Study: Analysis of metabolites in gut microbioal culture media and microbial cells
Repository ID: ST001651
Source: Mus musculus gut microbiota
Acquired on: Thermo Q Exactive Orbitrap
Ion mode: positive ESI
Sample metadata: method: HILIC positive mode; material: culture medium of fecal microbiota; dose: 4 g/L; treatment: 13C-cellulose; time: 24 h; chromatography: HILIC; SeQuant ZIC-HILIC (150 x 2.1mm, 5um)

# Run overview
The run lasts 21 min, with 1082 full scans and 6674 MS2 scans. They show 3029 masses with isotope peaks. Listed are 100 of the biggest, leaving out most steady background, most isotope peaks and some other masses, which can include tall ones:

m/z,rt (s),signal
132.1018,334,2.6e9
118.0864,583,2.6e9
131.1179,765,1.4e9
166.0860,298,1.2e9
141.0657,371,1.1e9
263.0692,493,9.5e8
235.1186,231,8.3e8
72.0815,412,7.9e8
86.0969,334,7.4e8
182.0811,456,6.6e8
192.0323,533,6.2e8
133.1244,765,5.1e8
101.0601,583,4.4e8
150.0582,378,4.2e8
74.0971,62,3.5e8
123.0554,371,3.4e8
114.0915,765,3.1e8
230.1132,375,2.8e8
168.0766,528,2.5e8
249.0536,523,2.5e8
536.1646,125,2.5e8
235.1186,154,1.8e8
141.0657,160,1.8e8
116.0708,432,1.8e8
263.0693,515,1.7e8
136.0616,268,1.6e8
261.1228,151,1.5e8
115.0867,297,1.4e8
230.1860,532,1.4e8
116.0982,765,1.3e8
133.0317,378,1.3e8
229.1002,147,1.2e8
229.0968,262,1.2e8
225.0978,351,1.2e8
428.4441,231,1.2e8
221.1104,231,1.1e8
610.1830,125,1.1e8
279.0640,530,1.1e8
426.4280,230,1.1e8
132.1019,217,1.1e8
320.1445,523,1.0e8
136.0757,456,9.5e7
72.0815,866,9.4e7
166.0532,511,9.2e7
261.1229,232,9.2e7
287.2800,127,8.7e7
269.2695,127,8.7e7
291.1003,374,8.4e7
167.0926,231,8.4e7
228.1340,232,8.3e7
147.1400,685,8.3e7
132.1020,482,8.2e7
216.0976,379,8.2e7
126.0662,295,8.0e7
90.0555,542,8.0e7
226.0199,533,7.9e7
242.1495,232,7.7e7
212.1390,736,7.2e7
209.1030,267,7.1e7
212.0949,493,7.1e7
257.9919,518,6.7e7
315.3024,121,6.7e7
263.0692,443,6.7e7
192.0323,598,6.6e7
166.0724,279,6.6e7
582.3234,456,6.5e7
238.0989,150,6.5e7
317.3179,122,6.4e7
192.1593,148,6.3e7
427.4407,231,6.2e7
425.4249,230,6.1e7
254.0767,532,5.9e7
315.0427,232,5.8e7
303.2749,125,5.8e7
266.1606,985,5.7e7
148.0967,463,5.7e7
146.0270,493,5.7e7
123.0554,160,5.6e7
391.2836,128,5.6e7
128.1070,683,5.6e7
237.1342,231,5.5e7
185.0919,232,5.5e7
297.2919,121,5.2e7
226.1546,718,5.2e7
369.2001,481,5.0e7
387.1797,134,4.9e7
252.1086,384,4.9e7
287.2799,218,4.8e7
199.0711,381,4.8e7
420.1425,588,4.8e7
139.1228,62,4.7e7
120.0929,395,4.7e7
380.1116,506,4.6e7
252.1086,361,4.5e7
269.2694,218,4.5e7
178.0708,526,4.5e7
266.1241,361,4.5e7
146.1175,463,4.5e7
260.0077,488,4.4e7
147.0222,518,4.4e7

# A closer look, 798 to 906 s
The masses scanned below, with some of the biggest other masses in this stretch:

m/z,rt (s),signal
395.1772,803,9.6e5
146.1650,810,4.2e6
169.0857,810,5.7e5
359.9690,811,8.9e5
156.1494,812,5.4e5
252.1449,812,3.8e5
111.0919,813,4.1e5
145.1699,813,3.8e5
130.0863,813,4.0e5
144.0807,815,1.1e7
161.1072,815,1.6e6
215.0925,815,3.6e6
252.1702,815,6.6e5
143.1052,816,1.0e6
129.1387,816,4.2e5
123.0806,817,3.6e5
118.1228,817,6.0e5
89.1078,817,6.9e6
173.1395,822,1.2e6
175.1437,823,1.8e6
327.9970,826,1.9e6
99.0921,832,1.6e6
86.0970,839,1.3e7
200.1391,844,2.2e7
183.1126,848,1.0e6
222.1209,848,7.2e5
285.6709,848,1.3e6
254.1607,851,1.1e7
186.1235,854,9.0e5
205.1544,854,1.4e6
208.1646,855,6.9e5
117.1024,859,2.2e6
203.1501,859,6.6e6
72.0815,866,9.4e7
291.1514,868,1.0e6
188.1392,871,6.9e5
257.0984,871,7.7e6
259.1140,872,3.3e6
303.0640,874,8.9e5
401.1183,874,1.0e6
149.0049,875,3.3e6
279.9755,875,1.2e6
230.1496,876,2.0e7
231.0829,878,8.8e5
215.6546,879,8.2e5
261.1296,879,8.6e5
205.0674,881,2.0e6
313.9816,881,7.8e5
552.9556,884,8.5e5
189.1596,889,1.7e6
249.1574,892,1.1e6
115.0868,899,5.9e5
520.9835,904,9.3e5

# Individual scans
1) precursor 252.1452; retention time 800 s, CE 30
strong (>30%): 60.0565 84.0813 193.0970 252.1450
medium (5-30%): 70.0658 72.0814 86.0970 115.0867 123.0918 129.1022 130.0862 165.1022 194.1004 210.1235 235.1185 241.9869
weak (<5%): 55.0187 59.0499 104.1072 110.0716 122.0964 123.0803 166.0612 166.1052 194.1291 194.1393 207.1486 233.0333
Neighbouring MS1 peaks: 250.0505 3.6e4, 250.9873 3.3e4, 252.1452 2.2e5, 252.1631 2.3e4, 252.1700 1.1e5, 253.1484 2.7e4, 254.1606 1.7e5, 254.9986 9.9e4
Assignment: Mass differences fit NH3 to 235.1185. Candidate ion formulas, none certain: C11H18N5O2+ 0.79. If right, neutral C11H17N5O2, [M+H]+. Under C11H18N5O2+: assigned ions: 235.1185 C11H15N4O2+, 210.1235 C10H16N3O2+, 194.1393 C9H16N5+, 194.1291 C10H16N3O+, 193.0970 C10H13N2O2+, 166.0612 C7H8N3O2+, 165.1022 C9H13N2O+, 130.0862 C6H12NO2+, 129.1022 C6H13N2O+, 123.0918 C7H11N2+, 123.0803 C8H11O+, 122.0964 C8H12N+, 115.0867 C5H11N2O+, 110.0716 C5H8N3+, 104.1072 C5H14NO+, 86.0970 C5H12N+, 84.0813 C5H10N+, 72.0814 C4H10N+, 70.0658 C4H8N+, 59.0499 C3H7O+, 55.0187 C3H3O+.

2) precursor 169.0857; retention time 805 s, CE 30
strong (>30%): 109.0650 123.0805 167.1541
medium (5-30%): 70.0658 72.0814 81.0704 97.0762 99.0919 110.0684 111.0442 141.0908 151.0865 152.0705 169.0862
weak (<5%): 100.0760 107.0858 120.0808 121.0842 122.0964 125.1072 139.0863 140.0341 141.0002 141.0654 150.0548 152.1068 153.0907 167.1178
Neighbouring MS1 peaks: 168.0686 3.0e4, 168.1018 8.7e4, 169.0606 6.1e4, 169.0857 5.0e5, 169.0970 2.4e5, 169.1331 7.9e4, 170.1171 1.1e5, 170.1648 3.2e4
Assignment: C9H13O3+; most likely C9H12O3 as [M+H]+. No structure assigned.
Fragment ions: 81.0704 C6H9+ loss of C3H4O3; 109.0650 C7H9O+ loss of C2H4O2; 111.0442 C6H7O2+ loss of C3H6O; 123.0805 C8H11O+ loss of CH2O2; 141.0908 C8H13O2+ loss of CO; 169.0862 C9H13O3+ (precursor)

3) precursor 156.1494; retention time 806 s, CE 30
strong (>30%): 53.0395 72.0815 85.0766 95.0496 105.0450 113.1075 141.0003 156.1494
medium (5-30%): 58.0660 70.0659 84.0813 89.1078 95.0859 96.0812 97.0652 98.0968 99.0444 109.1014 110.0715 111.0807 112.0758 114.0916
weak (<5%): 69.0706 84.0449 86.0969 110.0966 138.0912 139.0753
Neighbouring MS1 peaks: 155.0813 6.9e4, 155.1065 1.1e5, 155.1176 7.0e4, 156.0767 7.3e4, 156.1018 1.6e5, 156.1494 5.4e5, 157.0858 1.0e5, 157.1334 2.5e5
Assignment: Best ion formula, uncertain: C8H18N3+.
Fragment ions: 53.0395 C4H5+; 58.0660 C3H8N+ loss of C5H10N2; 69.0706 C5H9+ loss of C3H9N3; 70.0659 C4H8N+ loss of C4H10N2; 72.0815 C4H10N+ loss of C4H8N2; 84.0813 C5H10N+ loss of C3H8N2; 85.0766 C4H9N2+ loss of C4H9N; 86.0969 C5H12N+ loss of C3H6N2; 89.1078 C4H13N2+ loss of C4H5N; 95.0859 C7H11+ loss of CH7N3; 96.0812 C6H10N+ loss of C2H8N2; 98.0968 C6H12N+ loss of C2H6N2; 110.0966 C7H12N+ loss of CH6N2; 113.1075 C6H13N2+ loss of C2H5N; 156.1494 C8H18N3+ (precursor)

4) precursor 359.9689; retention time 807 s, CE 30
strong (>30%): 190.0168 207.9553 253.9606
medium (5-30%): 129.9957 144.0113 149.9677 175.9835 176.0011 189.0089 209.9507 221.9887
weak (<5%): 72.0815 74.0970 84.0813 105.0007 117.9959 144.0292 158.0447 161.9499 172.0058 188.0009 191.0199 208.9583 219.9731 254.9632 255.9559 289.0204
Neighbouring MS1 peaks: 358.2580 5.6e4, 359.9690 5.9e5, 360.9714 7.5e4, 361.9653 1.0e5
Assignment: Candidate ion formulas, none certain: C8H10NO11S2+ 0.23.

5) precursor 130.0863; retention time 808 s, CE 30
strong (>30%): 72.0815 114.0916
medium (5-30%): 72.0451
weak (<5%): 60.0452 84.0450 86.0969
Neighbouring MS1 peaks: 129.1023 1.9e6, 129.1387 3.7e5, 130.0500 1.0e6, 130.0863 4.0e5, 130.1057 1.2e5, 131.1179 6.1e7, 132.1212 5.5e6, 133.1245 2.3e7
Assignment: C6H12NO2+; most likely C6H11NO2 as [M+H]+. No structure assigned. The spectrum may be mixed.

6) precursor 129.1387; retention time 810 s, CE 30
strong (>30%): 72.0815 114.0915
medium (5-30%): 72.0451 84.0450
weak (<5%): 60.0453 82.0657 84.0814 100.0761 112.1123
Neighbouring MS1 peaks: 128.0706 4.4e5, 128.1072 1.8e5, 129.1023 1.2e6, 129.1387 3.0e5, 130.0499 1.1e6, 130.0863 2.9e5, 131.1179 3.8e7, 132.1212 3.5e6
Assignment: C7H17N2+; most likely C7H16N2 as [M+H]+. No structure assigned. Some main peaks are unassigned, so the spectrum may be mixed. The spectrum may be mixed.

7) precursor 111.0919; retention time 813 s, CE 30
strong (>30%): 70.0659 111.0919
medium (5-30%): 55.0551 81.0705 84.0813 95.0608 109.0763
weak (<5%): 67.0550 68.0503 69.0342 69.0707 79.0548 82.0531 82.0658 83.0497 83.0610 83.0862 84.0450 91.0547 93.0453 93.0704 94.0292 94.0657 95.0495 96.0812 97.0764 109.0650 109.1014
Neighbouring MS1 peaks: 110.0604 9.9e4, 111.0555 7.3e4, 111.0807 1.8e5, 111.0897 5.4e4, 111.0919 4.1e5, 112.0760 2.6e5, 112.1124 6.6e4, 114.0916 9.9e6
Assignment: The ion is C6H11N2+.
Fragment ions: 55.0551 C4H7+ loss of C2H4N2; 67.0550 C5H7+ loss of CH4N2; 68.0503 C4H6N+ loss of C2H5N; 69.0707 C5H9+ loss of CH2N2; 70.0659 C4H8N+ loss of C2H3N; 82.0658 C5H8N+ loss of CH3N; 83.0610 C4H7N2+ loss of C2H4; 84.0813 C5H10N+ loss of HCN; 94.0657 C6H8N+ loss of NH3; 95.0608 C5H7N2+ loss of CH4; 97.0764 C5H9N2+ loss of CH2; 111.0919 C6H11N2+ (precursor)

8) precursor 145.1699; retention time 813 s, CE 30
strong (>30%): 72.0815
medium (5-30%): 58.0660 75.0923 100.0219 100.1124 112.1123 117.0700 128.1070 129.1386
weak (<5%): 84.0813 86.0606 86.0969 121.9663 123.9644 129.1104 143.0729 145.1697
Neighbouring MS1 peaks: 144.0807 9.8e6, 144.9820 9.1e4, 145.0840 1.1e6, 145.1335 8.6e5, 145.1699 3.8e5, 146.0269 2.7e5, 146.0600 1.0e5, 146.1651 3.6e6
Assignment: The ion is C8H21N2+.
Fragment ions: 58.0660 C3H8N+ loss of C5H13N; 72.0815 C4H10N+ loss of C4H11N; 75.0923 C3H11N2+ loss of C5H10; 100.1124 C6H14N+ loss of C2H7N; 129.1386 C7H17N2+ loss of CH4; 145.1697 C8H21N2+ (precursor)

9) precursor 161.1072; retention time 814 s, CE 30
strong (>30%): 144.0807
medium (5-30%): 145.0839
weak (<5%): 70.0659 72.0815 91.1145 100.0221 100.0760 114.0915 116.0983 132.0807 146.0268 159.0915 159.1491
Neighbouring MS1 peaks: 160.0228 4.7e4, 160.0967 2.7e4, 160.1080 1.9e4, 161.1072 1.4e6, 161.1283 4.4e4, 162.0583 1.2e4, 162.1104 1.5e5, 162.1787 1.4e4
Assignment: C10H13N2+; most likely C10H12N2 as [M+H]+. No structure assigned.
Fragment ions: 72.0815 C4H10N+ loss of C6H3N; 144.0807 C10H10N+ loss of NH3
Candidates for C10H12N2 [M+H]+, with the chance of each: Tryptamine, NCCc1c[nH]c2ccccc12 45%; not listed 55%

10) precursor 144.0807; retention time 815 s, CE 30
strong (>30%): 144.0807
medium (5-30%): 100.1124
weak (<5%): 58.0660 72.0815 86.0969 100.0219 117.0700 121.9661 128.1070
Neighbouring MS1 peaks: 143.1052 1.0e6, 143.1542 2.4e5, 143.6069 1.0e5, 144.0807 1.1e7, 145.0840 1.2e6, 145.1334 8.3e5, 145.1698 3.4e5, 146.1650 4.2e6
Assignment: Appears at about the same time as scan 9, and the two masses fit one molecule, C10H12N2, as [M+H]+ there and [M+H-NH3]+ here. So this ion is probably C10H10N+.

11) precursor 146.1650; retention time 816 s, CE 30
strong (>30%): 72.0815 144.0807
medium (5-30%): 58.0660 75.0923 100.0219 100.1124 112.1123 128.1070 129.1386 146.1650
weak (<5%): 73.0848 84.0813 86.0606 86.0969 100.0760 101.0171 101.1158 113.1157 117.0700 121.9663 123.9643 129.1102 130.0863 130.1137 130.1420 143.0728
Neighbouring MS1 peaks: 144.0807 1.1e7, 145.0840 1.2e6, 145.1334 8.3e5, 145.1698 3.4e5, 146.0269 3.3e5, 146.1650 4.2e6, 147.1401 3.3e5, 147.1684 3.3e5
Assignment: Tentatively spermidine, NCCCCNCCCN (C7H19N3, [M+H]+).

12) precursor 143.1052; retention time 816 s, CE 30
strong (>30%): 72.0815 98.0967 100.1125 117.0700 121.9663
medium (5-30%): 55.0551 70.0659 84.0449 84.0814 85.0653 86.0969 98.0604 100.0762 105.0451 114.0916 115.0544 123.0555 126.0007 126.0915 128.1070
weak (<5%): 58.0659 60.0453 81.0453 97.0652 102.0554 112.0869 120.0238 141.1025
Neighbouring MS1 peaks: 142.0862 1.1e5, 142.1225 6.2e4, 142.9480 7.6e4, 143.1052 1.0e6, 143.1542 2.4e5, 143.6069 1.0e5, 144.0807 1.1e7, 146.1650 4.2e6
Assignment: Low-mass fragments fit 100.0762 C5H10NO+, 98.0967 C6H12N+, 98.0604 C5H8NO+, 86.0969 C5H12N+, 85.0653 C5H9O+, 84.0814 C5H10N+, 84.0449 C4H6NO+, 72.0815 C4H10N+, 70.0659 C4H8N+.

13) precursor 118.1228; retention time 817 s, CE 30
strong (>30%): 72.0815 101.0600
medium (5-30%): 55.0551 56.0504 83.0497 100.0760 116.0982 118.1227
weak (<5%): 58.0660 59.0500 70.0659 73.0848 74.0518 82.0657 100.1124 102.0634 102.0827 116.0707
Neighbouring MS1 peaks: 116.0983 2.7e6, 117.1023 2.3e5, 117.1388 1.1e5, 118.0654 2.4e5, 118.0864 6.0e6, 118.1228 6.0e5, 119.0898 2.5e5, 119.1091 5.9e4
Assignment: C6H16NO+; most likely C6H15NO as [M+H]+. No structure assigned. Likely class: Organonitrogen compounds.
Fragment ions: 55.0551 C4H7+; 56.0504 C3H6N+; 59.0500 C3H7O+ loss of C3H9N; 72.0815 C4H10N+ loss of C2H6O; 100.1124 C6H14N+ loss of H2O; 118.1227 C6H16NO+ (precursor)
Candidates for C6H15NO [M+H]+, with the chance of each: N,N-Diethylethanolamine, CCN(CC)CCO 30%; not listed 70%

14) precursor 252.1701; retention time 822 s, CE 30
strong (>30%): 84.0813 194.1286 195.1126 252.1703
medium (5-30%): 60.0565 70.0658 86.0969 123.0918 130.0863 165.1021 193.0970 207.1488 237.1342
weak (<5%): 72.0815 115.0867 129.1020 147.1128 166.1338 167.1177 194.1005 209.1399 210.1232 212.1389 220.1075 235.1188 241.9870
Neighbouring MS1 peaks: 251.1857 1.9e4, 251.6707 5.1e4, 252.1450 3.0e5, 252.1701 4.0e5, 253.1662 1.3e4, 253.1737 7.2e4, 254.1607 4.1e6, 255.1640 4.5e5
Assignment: Mass differences fit C3H9N to 193.0970. Low-mass fragments fit 123.0918 C7H11N2+, 86.0969 C5H12N+, 84.0813 C5H10N+, 70.0658 C4H8N+. Commonly read as 84.0813 (lysine or pipecolate immonium), though other structures fit. Candidate ion formulas, none certain: C13H22N3O2+ 0.46.

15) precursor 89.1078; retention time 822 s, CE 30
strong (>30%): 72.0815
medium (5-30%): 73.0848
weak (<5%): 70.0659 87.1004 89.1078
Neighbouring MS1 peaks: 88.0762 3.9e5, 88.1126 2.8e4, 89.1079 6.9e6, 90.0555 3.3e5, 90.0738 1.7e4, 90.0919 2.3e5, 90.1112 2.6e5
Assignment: C4H13N2+; most likely C4H12N2 as [M+H]+. No structure assigned.
Fragment ions: 72.0815 C4H10N+ loss of NH3
Candidates for C4H12N2 [M+H]+, with the chance of each: Putrescine, NCCCCN 16%; 1,1-Dimethylethylenediamine, CN(C)CCN 5%; N-Ethylethylenediamine, CCNCCN 3%; not listed 76%

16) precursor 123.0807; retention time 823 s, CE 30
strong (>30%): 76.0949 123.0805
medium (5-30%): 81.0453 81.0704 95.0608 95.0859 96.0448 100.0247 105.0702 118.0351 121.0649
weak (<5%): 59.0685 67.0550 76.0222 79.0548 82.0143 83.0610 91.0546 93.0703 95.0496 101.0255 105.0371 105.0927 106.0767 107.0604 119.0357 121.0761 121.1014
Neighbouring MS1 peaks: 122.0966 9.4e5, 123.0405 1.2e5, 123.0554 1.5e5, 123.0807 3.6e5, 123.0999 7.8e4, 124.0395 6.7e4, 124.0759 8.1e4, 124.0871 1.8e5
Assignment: Best ion formula, uncertain: C8H11O+. The spectrum may be mixed.

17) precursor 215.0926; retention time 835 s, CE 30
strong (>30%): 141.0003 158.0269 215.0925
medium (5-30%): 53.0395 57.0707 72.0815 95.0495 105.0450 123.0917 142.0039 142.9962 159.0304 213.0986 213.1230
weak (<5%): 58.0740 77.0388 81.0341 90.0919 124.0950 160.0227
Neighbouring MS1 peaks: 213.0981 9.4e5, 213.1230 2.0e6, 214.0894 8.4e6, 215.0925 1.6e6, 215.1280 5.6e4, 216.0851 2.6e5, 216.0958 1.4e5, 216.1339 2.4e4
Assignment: Mass differences fit C6H10O5 to 53.0395. Low-mass fragments fit 123.0917 C7H11N2+, 105.0450 C6H5N2+, 95.0495 C6H7O+, 72.0815 C4H10N+, 57.0707 C4H9+, 53.0395 C4H5+.

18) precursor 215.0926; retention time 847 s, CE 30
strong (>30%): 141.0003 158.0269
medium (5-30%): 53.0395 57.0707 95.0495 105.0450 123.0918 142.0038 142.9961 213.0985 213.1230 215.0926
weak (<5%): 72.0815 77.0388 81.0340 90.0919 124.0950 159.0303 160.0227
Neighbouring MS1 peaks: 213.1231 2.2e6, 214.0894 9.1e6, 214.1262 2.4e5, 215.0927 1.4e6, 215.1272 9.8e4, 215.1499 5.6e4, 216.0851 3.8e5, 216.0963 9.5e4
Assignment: Mass differences fit C6H10O5 to 53.0395. Low-mass fragments fit 123.0918 C7H11N2+, 105.0450 C6H5N2+, 95.0495 C6H7O+, 57.0707 C4H9+, 53.0395 C4H5+.

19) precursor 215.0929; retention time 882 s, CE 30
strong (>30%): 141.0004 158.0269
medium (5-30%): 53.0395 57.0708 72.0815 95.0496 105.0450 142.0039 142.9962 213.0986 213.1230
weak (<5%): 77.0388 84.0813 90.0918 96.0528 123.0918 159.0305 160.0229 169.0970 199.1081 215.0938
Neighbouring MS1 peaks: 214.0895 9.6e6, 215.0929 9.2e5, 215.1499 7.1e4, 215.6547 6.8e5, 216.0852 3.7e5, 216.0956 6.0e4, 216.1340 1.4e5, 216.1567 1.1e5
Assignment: Mass differences fit C6H10O5 to 53.0395. Low-mass fragments fit 105.0450 C6H5N2+, 95.0496 C6H7O+, 72.0815 C4H10N+, 57.0708 C4H9+, 53.0395 C4H5+.

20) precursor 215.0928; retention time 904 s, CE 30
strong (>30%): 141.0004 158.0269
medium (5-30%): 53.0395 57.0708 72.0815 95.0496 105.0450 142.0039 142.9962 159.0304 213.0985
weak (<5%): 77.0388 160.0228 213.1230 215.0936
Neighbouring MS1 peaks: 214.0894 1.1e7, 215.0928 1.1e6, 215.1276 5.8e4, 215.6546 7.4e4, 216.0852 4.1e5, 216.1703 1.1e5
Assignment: Mass differences fit C6H10O5 to 53.0395. Low-mass fragments fit 105.0450 C6H5N2+, 95.0496 C6H7O+, 72.0815 C4H10N+, 57.0708 C4H9+, 53.0395 C4H5+.

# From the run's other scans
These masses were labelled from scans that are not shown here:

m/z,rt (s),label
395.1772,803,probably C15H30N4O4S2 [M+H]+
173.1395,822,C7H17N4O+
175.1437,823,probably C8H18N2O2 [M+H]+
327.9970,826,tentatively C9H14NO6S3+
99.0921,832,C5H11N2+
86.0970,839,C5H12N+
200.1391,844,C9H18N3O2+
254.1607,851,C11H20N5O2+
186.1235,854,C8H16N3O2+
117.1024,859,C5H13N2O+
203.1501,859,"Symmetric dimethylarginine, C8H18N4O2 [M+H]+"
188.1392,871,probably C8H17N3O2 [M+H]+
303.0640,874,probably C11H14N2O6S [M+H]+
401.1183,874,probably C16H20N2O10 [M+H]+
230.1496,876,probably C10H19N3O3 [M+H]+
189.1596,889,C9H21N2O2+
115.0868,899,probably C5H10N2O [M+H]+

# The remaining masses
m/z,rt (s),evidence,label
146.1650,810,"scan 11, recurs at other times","tentatively spermidine, C7H19N3 [M+H]+ (perhaps background, or a peak's tail)"
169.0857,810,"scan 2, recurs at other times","probably C9H12O3 [M+H]+ (perhaps background, or a peak's tail)"
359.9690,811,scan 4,unknown
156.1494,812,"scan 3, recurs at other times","tentatively C8H18N3+ (perhaps background, or a peak's tail)"
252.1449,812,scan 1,unknown
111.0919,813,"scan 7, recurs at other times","C6H11N2+ (perhaps background, or a peak's tail)"
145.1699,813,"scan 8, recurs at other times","C8H21N2+ (perhaps background, or a peak's tail)"
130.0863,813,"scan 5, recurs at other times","probably C6H11NO2 [M+H]+ (the spectrum may be mixed) (perhaps background, or a peak's tail)"
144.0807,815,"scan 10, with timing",probably [M+H-NH3]+ of the molecule that gives 161.1072 (C10H12N2)
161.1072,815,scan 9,probably C10H12N2 [M+H]+
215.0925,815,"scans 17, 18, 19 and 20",unknown
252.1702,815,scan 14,unknown
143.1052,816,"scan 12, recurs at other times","unknown (perhaps background, or a peak's tail)"
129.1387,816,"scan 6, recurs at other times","probably C7H16N2 [M+H]+ (the spectrum may be mixed) (perhaps background, or a peak's tail)"
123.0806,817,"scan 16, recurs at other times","tentatively C8H11O+ (the spectrum may be mixed) (perhaps background, or a peak's tail)"
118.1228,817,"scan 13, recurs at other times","probably C6H15NO [M+H]+ (perhaps background, or a peak's tail)"
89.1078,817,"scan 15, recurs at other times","probably C4H12N2 [M+H]+ (perhaps background, or a peak's tail)"
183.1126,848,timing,probably [M+H-NH3]+ of the molecule that gives 200.1391 (C9H17N3O2)
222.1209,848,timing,probably [M+Na]+ of the molecule that gives 200.1391 (C9H17N3O2)
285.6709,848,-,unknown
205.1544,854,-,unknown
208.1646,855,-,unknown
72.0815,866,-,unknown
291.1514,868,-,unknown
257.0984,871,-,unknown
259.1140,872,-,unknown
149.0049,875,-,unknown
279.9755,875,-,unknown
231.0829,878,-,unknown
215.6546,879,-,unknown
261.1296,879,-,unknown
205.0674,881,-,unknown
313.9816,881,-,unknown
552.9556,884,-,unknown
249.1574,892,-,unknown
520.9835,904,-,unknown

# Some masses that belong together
- At 815 s, 2 masses probably come from one molecule, C10H12N2: 161.1072 [M+H]+ and 144.0807 [M+H-NH3]+.
- At 844 s, 3 masses probably come from one molecule, C9H17N3O2: 200.1391 [M+H]+, 222.1209 [M+Na]+ and 183.1126 [M+H-NH3]+.